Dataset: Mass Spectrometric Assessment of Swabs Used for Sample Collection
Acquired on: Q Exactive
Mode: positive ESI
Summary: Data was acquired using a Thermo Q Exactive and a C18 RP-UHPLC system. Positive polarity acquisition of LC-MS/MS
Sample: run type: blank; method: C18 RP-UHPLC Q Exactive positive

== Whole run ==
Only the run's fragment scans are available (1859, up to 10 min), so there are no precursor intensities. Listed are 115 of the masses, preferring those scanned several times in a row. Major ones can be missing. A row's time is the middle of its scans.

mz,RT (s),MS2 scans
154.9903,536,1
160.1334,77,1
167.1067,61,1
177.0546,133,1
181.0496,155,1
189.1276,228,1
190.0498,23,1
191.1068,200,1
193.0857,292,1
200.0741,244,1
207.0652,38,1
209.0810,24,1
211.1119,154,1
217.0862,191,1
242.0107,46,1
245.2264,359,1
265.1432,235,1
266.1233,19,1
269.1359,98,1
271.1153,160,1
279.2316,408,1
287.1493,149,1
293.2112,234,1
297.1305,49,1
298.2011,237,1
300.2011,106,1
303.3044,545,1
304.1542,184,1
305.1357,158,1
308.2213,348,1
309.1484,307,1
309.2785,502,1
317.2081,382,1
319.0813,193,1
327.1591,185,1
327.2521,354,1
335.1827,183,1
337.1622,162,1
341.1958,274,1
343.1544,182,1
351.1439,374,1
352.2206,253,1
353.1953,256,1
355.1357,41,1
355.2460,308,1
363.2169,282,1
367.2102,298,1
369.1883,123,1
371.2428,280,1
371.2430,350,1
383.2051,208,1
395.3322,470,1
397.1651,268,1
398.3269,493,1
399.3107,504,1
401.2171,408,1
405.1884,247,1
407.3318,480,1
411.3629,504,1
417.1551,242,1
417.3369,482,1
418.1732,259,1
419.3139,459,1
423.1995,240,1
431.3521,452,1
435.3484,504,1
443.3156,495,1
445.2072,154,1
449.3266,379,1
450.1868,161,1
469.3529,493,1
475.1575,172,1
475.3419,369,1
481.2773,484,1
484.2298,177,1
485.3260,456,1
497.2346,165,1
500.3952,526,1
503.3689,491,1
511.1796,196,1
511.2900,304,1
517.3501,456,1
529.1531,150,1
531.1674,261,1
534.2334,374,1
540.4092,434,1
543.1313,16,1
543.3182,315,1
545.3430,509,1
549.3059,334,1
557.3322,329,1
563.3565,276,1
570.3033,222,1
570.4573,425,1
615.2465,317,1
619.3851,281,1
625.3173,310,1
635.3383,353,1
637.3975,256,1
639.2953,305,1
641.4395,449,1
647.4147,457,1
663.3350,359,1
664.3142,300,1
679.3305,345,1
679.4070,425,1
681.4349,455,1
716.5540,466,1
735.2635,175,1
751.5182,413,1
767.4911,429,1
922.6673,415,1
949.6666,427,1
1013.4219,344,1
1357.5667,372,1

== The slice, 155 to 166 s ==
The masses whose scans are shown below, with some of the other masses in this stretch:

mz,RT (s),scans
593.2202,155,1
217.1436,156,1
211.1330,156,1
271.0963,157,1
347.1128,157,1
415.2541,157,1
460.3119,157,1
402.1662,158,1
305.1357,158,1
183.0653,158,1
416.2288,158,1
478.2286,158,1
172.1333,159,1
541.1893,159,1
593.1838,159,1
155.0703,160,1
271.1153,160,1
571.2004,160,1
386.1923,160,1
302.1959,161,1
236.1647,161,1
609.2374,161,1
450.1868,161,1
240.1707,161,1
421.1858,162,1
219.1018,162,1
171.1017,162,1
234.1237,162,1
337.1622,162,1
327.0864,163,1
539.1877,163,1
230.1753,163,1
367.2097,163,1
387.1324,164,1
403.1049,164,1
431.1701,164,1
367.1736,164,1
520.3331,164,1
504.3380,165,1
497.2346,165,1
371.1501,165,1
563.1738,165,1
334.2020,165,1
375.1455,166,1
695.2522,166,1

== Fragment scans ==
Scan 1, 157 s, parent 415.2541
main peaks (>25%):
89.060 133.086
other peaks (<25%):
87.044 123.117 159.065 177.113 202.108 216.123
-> Tentatively Nonaethylene glycol, OCCOCCOCCOCCOCCOCCOCCOCCOCCO or a related isomer (C18H38O10, [M+H]+). (p = 0.66).
Possible structures for C18H38O10 [M+H]+ (probability): Nonaethylene glycol, OCCOCCOCCOCCOCCOCCOCCOCCOCCO: 0.36; not listed: 0.64
Peaks: 87.044 C4H7O2+; 89.060 C4H9O2+; 123.117 C9H15+; 159.065 C7H11O4+; 177.113 C8H17O4+

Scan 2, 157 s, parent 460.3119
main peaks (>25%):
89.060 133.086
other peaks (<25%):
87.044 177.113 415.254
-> Tentatively PEG-10EO, CCOCCOCCOCCOCCOCCOCCOCCOCCOCCO (C20H42O10, [M+NH4]+). (p = 0.55). Class: Organooxygen compounds.
Possible structures for C20H42O10 [M+NH4]+ (probability): PEG-10EO, CCOCCOCCOCCOCCOCCOCCOCCOCCOCCO: 0.55; not listed: 0.45
Peaks: 87.044 C4H7O2+; 89.060 C4H9O2+; 177.113 C8H17O4+; 415.254 C18H39O10+ (loss of C2H7N)

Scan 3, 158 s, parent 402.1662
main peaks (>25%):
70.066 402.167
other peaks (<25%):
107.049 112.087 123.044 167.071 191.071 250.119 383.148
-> Tentative composition C20H24N3O6+. (p = 0.72).
Peaks: 70.066 C4H8N+; 107.049 C7H7O+; 112.087 C5H10N3+; 123.044 C7H7O2+; 167.071 C9H11O3+; 191.071 C11H11O3+; 250.119 C12H16N3O3+; 402.167 C20H24N3O6+ (precursor)

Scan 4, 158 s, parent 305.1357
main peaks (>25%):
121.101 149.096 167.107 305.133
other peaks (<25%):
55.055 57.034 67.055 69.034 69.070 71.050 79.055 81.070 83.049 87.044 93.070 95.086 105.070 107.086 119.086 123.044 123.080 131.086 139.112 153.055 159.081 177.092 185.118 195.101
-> Fragments with one fitting formula: 153.055 C8H9O3+, 149.096 C10H13O+, 139.112 C9H15O+, 131.086 C10H11+, 123.044 C7H7O2+, 119.086 C9H11+, 107.086 C8H11+, 105.070 C8H9+, 95.086 C7H11+, 93.070 C7H9+, 87.044 C4H7O2+, 83.049 C5H7O+, 81.070 C6H9+, 79.055 C6H7+, 71.050 C4H7O+, 69.070 C5H9+, 69.034 C4H5O+, 67.055 C5H7+, 57.034 C3H5O+, 55.055 C4H7+. Candidate ion formulas, none certain: C15H22NaO5+ 0.17; C12H21N2O7+ 0.14. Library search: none.

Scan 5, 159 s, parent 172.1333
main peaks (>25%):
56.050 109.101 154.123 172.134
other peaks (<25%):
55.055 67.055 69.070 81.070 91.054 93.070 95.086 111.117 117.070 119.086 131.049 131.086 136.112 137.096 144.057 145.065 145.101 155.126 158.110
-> Ion C9H18NO2+, likely [M+H]+ of C9H17NO2; structure open. (p = 0.74).
Peaks: 55.055 C4H7+; 56.050 C3H6N+; 67.055 C5H7+; 69.070 C5H9+; 81.070 C6H9+ (loss of C3H9NO2); 91.054 C7H7+; 93.070 C7H9+; 95.086 C7H11+ (loss of C2H7NO2); 109.101 C8H13+ (loss of CH5NO2); 111.117 C8H15+ (loss of CH3NO2); 119.086 C9H11+ (loss of 2 H2O + NH3); 136.112 C9H14N+ (loss of 2 H2O); 137.096 C9H13O+ (loss of H2O + NH3); 154.123 C9H16NO+ (loss of H2O); 172.134 C9H18NO2+ (precursor)

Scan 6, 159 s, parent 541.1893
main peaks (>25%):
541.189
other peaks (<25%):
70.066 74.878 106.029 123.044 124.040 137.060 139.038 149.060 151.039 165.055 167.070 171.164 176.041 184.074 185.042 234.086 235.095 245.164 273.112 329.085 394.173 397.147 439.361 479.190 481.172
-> Fragments with one fitting formula: 124.040 C6H6NO2+, 123.044 C7H7O2+, 70.066 C4H8N+. No formula scored well. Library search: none.

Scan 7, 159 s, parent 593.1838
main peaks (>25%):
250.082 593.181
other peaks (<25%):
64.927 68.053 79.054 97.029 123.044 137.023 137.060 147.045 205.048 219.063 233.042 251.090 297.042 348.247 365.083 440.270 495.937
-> Candidate ion formulas, none certain: C26H34NaO14+ 0.79. Top candidate: [M+Na]+ of C26H34O14. Under C26H34NaO14+: assigned product ions: 365.083 C15H18NaO9+, 297.042 C7H14NaO11+, 251.090 C11H16NaO5+, 233.042 C10H10NaO5+, 219.063 C10H12NaO4+, 205.048 C9H10NaO4+, 147.045 C9H7O2+, 137.060 C8H9O2+, 137.023 C7H5O3+, 123.044 C7H7O2+, 97.029 C5H5O2+, 79.054 C6H7+. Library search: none.

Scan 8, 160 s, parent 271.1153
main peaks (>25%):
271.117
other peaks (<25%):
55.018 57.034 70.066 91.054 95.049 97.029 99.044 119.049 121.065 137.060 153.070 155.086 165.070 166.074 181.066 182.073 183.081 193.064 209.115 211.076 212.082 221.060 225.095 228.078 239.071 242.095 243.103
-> Likely calcium adduct ion: CaC11H23N2OS+. (p = 0.51)

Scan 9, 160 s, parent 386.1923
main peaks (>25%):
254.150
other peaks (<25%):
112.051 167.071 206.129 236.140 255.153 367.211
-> Tentatively CCCCC(CC)C(=O)ONc1ccn(C2OC(CO)C(O)C2O)c(=O)n1 or a related isomer (C17H27N3O7, [M+H]+). (p = 0.50). Class: Pyrimidine nucleosides.
Peaks: 112.051 C4H6N3O+; 167.071 C9H11O3+; 206.129 C11H16N3O+; 236.140 C12H18N3O2+; 254.150 C12H20N3O3+

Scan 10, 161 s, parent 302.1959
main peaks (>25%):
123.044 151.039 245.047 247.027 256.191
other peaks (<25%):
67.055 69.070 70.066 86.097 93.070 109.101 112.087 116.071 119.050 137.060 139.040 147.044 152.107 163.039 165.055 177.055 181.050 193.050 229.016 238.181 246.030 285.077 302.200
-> Tentative composition C15H28NO5+. A better scan would help confirm this. (p = 0.89).
Possible structures (probability): Dihydroartemisinin, CC1CCC2C(C)C(O)OC3OC4(C)CCC1C32OO4 as [M+NH4]+: 0.22; Glu-C10:0, CCCCCCCCCC(=O)NC(CCC(=O)O)C(=O)O as [M+H]+: 0.11; not listed: 0.67
Peaks: 67.055 C5H7+; 69.070 C5H9+; 70.066 C4H8N+; 86.097 C5H12N+; 93.070 C7H9+; 109.101 C8H13+; 116.071 C5H10NO2+; 119.050 C8H7O+; 123.044 C7H7O2+; 137.060 C8H9O2+; 139.040 C7H7O3+; 147.044 C9H7O2+; 151.039 C8H7O3+; 152.107 C9H14NO+; 163.039 C9H7O3+; 165.055 C9H9O3+; 238.181 C14H24NO2+ (loss of CH2O2 + H2O); 256.191 C14H26NO3+ (loss of CH2O2); 302.200 C15H28NO5+ (precursor)

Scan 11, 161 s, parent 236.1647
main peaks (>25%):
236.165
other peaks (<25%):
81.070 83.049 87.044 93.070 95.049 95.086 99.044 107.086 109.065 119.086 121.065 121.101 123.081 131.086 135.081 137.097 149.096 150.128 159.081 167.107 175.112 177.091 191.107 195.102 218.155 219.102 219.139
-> Composition C14H22NO2+; not identified further. (p = 0.99).
Peaks: 81.070 C6H9+; 83.049 C5H7O+; 87.044 C4H7O2+; 93.070 C7H9+; 95.049 C6H7O+; 95.086 C7H11+; 99.044 C5H7O2+; 107.086 C8H11+; 109.065 C7H9O+; 119.086 C9H11+; 121.065 C8H9O+; 123.081 C8H11O+; 131.086 C10H11+; 135.081 C9H11O+; 137.097 C9H13O+ (loss of C5H9NO); 149.096 C10H13O+ (loss of C4H9NO); 150.128 C10H16N+ (loss of C4H6O2); 159.081 C11H11O+; 167.107 C10H15O2+ (loss of C4H7N); 175.112 C12H15O+ (loss of C2H7NO); 177.091 C11H13O2+ (loss of C3H9N); 191.107 C12H15O2+ (loss of C2H7N); 218.155 C14H20NO+ (loss of H2O); 219.139 C14H19O2+ (loss of NH3); 236.165 C14H22NO2+ (precursor)

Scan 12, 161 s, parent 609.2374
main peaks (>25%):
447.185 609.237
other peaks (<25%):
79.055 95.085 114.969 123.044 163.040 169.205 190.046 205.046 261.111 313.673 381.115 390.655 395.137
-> Tentative composition C24H42NaO16+. A better scan would help confirm this. (p = 0.77).
Peaks: 79.055 C6H7+; 95.085 C7H11+; 123.044 C7H7O2+; 163.040 C9H7O3+; 261.111 C13H18NaO4+; 447.185 C18H32NaO11+; 609.237 C24H42NaO16+ (precursor)

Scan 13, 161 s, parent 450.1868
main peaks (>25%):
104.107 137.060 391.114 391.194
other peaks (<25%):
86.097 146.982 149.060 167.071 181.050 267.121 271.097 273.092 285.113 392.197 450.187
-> Likely the lipid LPC 9:1;O2 (C17H34NO9P, [M+Na]+). (p = 0.88).
Peaks: 86.097 C5H12N+; 104.107 C5H14NO+; 137.060 C8H9O2+; 146.982 C2H5NaO4P+; 149.060 C9H9O2+; 167.071 C9H11O3+; 181.050 C9H9O4+; 267.121 C12H20NaO5+; 391.114 C14H25NaO9P+ (loss of C3H9N); 450.187 C17H34NNaO9P+ (precursor)

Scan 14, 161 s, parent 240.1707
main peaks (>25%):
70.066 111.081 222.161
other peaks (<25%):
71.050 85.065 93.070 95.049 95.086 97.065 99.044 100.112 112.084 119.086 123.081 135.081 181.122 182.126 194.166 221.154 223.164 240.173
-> Ion C12H22N3O2+, likely [M+H]+ of C12H21N3O2; structure open. (p = 0.84).
Peaks: 70.066 C4H8N+; 71.050 C4H7O+; 85.065 C5H9O+; 93.070 C7H9+; 95.049 C6H7O+; 95.086 C7H11+; 97.065 C6H9O+; 99.044 C5H7O2+; 100.112 C6H14N+; 111.081 C7H11O+; 119.086 C9H11+; 123.081 C8H11O+; 135.081 C9H11O+; 181.122 C11H17O2+ (loss of CH5N3); 194.166 C11H20N3+ (loss of CH2O2); 222.161 C12H20N3O+ (loss of H2O); 240.173 C12H22N3O2+ (precursor)

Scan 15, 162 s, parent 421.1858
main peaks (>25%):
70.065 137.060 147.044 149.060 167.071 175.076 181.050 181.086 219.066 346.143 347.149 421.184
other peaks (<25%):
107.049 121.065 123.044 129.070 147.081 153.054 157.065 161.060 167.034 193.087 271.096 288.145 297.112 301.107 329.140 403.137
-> Fragments with one fitting formula: 129.070 C10H9+, 123.044 C7H7O2+, 121.065 C8H9O+, 107.049 C7H7O+, 70.065 C4H8N+. No formula scored well. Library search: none.

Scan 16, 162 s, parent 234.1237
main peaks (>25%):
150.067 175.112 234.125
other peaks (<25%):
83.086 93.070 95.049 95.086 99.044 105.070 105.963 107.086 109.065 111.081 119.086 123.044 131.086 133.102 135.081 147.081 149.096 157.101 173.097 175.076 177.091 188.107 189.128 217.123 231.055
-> Fragments with one fitting formula: 157.101 C12H13+, 149.096 C10H13O+, 135.081 C9H11O+, 131.086 C10H11+, 123.044 C7H7O2+, 119.086 C9H11+, 111.081 C7H11O+, 109.065 C7H9O+, 107.086 C8H11+, 105.070 C8H9+, 99.044 C5H7O2+, 95.086 C7H11+, 95.049 C6H7O+, 93.070 C7H9+, 83.086 C6H11+. No formula scored well. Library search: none.

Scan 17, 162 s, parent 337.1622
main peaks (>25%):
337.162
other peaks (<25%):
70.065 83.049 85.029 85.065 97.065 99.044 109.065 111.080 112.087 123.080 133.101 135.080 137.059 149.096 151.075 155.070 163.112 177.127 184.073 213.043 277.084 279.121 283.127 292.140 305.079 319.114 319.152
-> Neutral losses: H2O to 319.152. Candidate ion formulas, none certain: C14H21N6O4+ 0.77. Top candidate: [M+H]+ of C14H20N6O4. Under C14H21N6O4+: assigned product ions: 319.152 C14H19N6O3+, 292.140 C13H18N5O3+, 279.121 C11H15N6O3+, 155.070 C8H11O3+, 151.075 C9H11O2+, 149.096 C10H13O+, 137.059 C8H9O2+, 135.080 C9H11O+, 123.080 C8H11O+, 112.087 C5H10N3+, 111.080 C7H11O+, 109.065 C7H9O+, 99.044 C5H7O2+, 97.065 C6H9O+, 85.065 C5H9O+, 85.029 C4H5O2+, 83.049 C5H7O+, 70.065 C4H8N+. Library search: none.

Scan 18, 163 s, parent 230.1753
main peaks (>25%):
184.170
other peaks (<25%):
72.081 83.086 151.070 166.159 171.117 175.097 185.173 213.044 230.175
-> Ion C12H24NO3+, likely [M+H]+ of C12H23NO3; structure open. (p = 0.87). Class: Carboxylic acids and derivatives.
Peaks: 72.081 C4H10N+; 83.086 C6H11+; 166.159 C11H20N+ (loss of CH2O2 + H2O); 184.170 C11H22NO+ (loss of CH2O2); 230.175 C12H24NO3+ (precursor)

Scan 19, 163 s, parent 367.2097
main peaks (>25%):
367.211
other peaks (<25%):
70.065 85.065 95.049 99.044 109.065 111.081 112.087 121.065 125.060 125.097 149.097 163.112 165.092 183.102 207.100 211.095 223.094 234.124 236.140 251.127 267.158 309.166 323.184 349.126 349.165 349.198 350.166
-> Neutral losses: H2O to 349.198. Fragments with one fitting formula: 165.092 C10H13O2+, 163.112 C11H15O+, 149.097 C10H13O+, 125.060 C7H9O2+, 121.065 C8H9O+, 112.087 C5H10N3+, 111.081 C7H11O+, 109.065 C7H9O+, 99.044 C5H7O2+, 95.049 C6H7O+, 85.065 C5H9O+, 70.065 C4H8N+. Candidate ion formulas, none certain: C16H27N6O4+ 0.37. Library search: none.

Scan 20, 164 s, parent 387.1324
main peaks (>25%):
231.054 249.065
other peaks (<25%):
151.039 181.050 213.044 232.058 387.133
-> Candidate ion formulas, none certain: C15H23N4O6S+ 0.11. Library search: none.

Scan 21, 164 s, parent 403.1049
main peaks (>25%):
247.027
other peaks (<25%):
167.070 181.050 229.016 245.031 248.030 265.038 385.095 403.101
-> Neutral losses: H2O to 385.095. Candidate ion formulas, none certain: C20H20ClN2O5+ 0.15; C19H20N2O6P+ 0.09. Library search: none.

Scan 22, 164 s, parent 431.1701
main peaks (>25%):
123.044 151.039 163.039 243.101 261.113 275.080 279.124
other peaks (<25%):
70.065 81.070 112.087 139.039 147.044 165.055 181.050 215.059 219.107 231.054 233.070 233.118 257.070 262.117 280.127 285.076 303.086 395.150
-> Neutral losses: 2 H2O to 395.150. Fragments with one fitting formula: 139.039 C7H7O3+, 123.044 C7H7O2+, 70.065 C4H8N+. No formula scored well. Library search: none.

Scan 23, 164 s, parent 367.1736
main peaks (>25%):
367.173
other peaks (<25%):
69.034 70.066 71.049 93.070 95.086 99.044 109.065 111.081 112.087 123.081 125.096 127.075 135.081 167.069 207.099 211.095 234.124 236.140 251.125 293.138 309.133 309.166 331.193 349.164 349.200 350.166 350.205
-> Neutral losses: H2O to 349.164. Fragments with one fitting formula: 135.081 C9H11O+, 127.075 C7H11O2+, 123.081 C8H11O+, 112.087 C5H10N3+, 111.081 C7H11O+, 109.065 C7H9O+, 99.044 C5H7O2+, 95.086 C7H11+, 93.070 C7H9+, 71.049 C4H7O+, 70.066 C4H8N+, 69.034 C4H5O+. No formula scored well. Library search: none.

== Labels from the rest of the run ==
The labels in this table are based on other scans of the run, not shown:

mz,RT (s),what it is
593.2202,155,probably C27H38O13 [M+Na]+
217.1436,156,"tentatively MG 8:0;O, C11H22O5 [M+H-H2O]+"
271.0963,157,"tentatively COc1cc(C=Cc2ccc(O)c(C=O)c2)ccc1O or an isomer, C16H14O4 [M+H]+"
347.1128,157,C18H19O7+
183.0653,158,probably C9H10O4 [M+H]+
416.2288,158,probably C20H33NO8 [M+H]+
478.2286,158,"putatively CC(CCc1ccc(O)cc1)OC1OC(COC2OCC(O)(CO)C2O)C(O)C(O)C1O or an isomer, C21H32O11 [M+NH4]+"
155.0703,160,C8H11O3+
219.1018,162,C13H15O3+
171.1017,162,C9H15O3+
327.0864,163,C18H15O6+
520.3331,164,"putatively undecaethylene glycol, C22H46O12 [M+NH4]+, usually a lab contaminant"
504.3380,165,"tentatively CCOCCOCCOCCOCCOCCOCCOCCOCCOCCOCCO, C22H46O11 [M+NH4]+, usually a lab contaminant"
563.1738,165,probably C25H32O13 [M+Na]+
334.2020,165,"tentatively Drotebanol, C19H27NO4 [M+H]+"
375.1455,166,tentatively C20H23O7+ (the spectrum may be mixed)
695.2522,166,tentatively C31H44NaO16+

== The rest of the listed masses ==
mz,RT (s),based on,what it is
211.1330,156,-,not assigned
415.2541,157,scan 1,"tentatively Nonaethylene glycol or an isomer, C18H38O10 [M+H]+, usually a lab contaminant"
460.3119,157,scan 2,"tentatively PEG-10EO, C20H42O10 [M+NH4]+, usually a lab contaminant"
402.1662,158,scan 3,tentatively C20H24N3O6+
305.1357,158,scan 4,not assigned
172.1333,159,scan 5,probably C9H17NO2 [M+H]+
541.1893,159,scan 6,not assigned
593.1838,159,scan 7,not assigned
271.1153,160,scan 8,probably a calcium adduct ion
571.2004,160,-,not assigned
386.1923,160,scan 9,"tentatively CCCCC(CC)C(=O)ONc1ccn(C2OC(CO)C(O)C2O)c(=O)n1 or an isomer, C17H27N3O7 [M+H]+"
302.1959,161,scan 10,tentatively C15H28NO5+
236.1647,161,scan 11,C14H22NO2+
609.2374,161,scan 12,tentatively C24H42NaO16+
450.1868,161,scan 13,"likely LPC 9:1;O2, C17H34NO9P [M+Na]+"
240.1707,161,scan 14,probably C12H21N3O2 [M+H]+
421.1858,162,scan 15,not assigned
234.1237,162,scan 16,not assigned
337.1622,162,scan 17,not assigned
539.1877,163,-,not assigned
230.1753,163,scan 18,probably C12H23NO3 [M+H]+
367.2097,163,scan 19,not assigned
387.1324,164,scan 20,not assigned
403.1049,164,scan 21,not assigned
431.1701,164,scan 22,not assigned
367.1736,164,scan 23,not assigned
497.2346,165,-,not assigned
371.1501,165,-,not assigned